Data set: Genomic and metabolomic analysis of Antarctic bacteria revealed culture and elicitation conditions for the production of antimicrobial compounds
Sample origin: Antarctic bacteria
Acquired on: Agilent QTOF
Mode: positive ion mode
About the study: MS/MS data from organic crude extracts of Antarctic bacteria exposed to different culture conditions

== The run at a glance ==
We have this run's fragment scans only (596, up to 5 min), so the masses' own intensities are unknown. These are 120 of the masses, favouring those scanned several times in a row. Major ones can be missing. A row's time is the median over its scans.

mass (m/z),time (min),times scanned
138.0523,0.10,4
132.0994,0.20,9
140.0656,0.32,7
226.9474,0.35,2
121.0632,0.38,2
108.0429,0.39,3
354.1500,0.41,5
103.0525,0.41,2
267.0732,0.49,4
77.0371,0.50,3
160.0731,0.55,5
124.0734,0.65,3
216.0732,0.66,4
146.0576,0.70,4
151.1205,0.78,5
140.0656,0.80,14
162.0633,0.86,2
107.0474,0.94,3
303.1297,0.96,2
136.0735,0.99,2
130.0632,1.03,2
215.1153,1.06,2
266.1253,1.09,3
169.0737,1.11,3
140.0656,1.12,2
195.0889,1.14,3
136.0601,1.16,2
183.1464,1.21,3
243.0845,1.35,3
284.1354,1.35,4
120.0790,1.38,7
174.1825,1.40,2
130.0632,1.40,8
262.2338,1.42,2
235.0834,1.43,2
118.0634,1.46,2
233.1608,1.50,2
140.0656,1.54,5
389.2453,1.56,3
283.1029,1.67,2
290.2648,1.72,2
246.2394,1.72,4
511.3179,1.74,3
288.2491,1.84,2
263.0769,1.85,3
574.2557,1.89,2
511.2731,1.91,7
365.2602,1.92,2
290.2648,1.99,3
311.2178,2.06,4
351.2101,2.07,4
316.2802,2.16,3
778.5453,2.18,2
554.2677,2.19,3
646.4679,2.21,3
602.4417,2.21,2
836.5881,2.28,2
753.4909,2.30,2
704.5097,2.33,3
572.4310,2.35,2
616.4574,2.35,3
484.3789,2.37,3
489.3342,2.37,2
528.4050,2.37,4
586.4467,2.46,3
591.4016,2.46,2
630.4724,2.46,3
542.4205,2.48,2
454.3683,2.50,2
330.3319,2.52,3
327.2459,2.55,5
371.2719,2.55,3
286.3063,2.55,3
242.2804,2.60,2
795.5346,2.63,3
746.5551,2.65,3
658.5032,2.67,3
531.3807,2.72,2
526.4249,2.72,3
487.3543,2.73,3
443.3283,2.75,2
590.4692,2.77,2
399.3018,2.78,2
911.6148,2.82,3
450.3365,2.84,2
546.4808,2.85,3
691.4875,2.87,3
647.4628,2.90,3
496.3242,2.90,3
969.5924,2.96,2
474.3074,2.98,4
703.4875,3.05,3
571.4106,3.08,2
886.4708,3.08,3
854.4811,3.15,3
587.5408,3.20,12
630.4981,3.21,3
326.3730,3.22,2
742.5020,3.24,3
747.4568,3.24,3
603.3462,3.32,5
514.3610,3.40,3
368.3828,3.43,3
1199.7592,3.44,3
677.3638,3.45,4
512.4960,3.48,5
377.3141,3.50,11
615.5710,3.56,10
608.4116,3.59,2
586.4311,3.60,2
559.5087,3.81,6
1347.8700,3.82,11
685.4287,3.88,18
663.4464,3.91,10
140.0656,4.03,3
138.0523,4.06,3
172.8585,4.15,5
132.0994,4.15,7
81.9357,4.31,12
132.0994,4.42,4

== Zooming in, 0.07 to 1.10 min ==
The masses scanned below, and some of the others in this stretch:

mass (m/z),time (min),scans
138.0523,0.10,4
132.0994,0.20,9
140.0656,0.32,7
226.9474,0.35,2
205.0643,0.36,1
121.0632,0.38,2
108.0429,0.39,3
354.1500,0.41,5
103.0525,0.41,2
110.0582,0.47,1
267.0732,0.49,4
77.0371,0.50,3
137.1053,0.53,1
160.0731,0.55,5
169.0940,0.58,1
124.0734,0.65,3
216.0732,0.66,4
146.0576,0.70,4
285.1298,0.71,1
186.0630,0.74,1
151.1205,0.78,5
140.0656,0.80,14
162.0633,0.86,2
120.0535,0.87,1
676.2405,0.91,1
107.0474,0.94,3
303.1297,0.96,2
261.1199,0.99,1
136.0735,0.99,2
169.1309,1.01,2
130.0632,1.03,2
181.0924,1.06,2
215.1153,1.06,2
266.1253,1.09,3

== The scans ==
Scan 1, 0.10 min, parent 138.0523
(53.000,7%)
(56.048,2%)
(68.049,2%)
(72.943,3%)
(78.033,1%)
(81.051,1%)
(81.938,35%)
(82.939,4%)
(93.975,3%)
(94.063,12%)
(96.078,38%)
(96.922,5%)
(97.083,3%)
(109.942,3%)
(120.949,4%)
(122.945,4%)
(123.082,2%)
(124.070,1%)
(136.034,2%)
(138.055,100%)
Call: Tentative composition C7H8NO2+.

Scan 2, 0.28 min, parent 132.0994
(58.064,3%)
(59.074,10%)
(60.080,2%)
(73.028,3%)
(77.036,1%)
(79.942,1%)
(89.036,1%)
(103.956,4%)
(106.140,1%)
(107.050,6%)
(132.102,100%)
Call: Small ions: 73.028 C3H5O2+, 58.064 C3H8N+.

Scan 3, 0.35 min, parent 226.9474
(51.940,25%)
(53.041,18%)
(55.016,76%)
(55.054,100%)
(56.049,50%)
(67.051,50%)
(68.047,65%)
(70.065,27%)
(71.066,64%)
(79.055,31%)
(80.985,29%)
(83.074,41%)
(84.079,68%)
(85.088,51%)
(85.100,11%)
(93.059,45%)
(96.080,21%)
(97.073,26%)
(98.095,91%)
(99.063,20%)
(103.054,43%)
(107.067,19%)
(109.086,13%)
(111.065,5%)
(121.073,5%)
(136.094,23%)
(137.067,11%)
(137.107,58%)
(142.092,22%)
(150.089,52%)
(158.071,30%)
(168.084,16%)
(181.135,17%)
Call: No confident match or formula.

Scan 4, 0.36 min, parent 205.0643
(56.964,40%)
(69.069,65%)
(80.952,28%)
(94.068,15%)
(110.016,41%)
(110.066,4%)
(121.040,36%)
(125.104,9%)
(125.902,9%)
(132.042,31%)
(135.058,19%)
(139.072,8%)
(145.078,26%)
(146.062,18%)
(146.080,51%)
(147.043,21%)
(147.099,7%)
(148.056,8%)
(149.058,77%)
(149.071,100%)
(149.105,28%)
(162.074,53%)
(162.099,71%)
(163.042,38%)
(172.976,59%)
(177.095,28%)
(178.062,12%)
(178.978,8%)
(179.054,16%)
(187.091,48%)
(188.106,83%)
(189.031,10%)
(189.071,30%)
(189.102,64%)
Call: Small ions: 146.080 C6H12NO3+, 69.069 C5H9+.

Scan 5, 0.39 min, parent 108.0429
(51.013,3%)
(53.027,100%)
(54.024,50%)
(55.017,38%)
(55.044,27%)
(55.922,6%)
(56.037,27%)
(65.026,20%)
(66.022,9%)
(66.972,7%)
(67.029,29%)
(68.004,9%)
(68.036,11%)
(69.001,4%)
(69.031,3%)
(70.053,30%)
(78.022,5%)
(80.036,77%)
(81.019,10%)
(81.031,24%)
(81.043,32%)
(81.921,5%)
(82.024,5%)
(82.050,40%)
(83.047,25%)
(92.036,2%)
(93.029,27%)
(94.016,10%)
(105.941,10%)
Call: Tentative composition C6H6NO+. This scan alone may not settle the call. Some main peaks are unassigned, so the spectrum may be mixed.

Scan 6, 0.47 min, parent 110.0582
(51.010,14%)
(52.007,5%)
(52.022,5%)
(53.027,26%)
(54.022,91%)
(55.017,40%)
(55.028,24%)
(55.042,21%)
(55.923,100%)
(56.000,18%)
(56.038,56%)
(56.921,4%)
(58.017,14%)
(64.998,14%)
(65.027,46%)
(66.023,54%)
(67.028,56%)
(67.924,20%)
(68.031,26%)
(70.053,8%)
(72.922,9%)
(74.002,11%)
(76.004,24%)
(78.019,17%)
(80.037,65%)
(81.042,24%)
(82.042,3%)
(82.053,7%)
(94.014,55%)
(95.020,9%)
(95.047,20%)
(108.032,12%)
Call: Small ions: 67.028 C3H3N2+, 55.017 C3H3O+.

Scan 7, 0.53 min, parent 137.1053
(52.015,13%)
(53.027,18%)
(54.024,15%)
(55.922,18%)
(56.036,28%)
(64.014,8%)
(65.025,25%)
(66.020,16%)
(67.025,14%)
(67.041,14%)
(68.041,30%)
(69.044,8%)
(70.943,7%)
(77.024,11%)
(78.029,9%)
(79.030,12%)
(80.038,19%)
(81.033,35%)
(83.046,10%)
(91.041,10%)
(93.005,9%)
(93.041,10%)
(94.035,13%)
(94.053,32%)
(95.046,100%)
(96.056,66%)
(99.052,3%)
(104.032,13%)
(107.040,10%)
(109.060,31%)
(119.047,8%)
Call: Tentative composition C8H13N2+. This scan alone may not settle the call. Some main peaks are unassigned, so the spectrum may be mixed.

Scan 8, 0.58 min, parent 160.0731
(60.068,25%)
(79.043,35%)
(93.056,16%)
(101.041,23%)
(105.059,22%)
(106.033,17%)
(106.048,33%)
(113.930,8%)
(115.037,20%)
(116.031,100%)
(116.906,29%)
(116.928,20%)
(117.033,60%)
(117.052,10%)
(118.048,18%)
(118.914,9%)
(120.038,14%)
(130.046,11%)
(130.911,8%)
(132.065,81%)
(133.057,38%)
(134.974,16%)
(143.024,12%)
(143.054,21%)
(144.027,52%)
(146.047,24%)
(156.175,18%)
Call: Tentative composition C8H11NNaO+. This scan alone may not settle the call.

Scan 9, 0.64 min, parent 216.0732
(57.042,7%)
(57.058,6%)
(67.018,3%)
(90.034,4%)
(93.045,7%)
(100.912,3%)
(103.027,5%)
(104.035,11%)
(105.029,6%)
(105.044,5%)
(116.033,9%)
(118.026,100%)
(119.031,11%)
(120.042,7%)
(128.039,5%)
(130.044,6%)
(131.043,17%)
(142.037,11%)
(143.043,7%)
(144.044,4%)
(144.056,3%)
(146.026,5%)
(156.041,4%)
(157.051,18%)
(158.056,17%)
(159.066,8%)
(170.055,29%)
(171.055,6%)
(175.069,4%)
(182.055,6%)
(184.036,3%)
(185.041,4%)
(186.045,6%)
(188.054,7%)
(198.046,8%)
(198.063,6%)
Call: Small ions: 143.043 C5H7N2O3+. Candidate ion formulas, none certain: C6H10N5O4+, score 0.45.

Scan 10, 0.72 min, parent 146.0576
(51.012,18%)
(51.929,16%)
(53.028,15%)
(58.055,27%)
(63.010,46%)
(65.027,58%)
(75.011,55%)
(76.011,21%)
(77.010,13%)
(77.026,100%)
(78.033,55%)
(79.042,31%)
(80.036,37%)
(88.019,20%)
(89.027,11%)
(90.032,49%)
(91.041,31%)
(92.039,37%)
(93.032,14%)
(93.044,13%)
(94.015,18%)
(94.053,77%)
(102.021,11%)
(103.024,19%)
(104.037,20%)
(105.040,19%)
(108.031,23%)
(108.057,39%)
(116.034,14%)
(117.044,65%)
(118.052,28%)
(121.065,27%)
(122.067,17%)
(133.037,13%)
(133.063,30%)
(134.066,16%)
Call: Ion formula C7H9NNaO+; adduct and structure open. This scan alone may not settle the call. Some main peaks are unassigned, so the spectrum may be mixed.

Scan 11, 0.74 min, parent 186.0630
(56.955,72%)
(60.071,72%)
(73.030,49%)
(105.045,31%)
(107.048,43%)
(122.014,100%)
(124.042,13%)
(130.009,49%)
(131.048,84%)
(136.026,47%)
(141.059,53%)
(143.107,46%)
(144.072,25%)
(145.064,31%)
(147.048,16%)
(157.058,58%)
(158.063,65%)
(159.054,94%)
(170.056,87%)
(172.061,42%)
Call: Mass differences fit HCN to 159.054.

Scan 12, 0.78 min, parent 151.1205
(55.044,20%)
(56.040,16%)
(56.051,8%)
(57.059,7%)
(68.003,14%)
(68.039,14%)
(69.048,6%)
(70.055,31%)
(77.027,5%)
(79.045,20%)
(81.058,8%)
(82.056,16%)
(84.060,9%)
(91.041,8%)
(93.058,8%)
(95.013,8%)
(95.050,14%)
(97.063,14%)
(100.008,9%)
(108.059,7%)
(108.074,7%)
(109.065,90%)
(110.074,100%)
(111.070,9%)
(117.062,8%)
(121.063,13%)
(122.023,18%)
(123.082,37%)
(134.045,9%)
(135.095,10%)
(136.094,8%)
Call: Not annotated.

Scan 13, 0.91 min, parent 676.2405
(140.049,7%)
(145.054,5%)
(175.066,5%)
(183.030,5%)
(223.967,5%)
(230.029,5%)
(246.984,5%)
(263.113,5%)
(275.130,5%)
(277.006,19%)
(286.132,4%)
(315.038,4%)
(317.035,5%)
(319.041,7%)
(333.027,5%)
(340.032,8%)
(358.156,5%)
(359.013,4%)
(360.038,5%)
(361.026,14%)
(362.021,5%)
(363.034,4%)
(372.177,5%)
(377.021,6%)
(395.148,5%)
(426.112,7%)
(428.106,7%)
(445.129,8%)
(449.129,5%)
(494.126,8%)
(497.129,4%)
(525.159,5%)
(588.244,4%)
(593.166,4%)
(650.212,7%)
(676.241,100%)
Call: Candidate ion formulas, none certain: C33H42NO12S+, score 0.12.

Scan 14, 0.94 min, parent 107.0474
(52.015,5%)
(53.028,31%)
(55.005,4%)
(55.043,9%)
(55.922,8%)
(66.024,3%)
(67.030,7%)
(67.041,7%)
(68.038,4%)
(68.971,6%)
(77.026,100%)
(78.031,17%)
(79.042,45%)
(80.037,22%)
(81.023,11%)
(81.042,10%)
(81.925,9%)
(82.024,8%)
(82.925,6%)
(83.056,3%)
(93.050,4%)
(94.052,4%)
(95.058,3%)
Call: Mass differences fit HCN to 80.037. Small ions: 67.030 C3H3N2+.

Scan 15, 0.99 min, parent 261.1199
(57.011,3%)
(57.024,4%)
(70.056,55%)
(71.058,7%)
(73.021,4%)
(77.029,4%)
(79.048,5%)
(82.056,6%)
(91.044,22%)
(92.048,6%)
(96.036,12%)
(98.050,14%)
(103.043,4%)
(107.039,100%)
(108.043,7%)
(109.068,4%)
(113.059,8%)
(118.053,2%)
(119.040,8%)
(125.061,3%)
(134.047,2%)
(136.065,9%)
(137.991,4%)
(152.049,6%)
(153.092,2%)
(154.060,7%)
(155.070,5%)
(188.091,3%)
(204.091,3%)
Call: Tentative composition C14H17N2O3+. This scan alone may not settle the call. Some main peaks are unassigned, so the spectrum may be mixed.

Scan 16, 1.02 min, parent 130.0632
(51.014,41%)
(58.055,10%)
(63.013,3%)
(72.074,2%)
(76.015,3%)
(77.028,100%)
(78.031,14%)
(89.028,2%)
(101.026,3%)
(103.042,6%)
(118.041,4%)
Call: Ion formula C9H8N+; adduct and structure open. This scan alone may not settle the call. Some main peaks are unassigned, so the spectrum may be mixed.

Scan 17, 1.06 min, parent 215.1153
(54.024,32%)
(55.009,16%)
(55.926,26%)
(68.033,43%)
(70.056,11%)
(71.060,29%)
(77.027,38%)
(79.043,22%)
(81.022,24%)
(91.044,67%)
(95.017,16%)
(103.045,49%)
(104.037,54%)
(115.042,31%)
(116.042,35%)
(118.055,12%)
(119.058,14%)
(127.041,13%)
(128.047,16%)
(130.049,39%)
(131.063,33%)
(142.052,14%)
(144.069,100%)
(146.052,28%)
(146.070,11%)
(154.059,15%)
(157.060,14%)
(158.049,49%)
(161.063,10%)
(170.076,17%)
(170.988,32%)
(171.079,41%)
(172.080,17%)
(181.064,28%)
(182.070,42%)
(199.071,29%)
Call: Small ions: 71.060 C3H7N2+.

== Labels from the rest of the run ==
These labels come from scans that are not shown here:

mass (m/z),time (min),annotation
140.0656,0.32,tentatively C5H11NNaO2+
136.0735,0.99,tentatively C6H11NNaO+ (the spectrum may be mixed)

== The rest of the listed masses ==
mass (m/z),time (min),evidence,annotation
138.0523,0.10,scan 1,tentatively C7H8NO2+
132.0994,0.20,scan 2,unknown
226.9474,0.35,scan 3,unknown
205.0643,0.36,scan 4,unknown
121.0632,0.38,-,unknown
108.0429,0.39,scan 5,tentatively C6H6NO+ (the spectrum may be mixed)
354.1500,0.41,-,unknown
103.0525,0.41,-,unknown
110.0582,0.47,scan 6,unknown
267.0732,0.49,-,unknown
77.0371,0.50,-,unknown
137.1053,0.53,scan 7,tentatively C8H13N2+ (the spectrum may be mixed)
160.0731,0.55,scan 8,tentatively C8H11NNaO+
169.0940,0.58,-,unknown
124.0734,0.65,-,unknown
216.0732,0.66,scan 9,unknown
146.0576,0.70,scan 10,probably C7H9NNaO+ (the spectrum may be mixed)
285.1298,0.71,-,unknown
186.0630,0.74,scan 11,unknown
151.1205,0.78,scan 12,unknown
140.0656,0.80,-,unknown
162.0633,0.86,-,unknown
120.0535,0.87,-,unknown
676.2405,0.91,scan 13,unknown
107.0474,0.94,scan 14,unknown
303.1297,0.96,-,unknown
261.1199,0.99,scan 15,tentatively C14H17N2O3+ (the spectrum may be mixed)
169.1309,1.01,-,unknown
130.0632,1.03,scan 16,probably C9H8N+ (the spectrum may be mixed)
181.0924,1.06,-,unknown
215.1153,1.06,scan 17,unknown
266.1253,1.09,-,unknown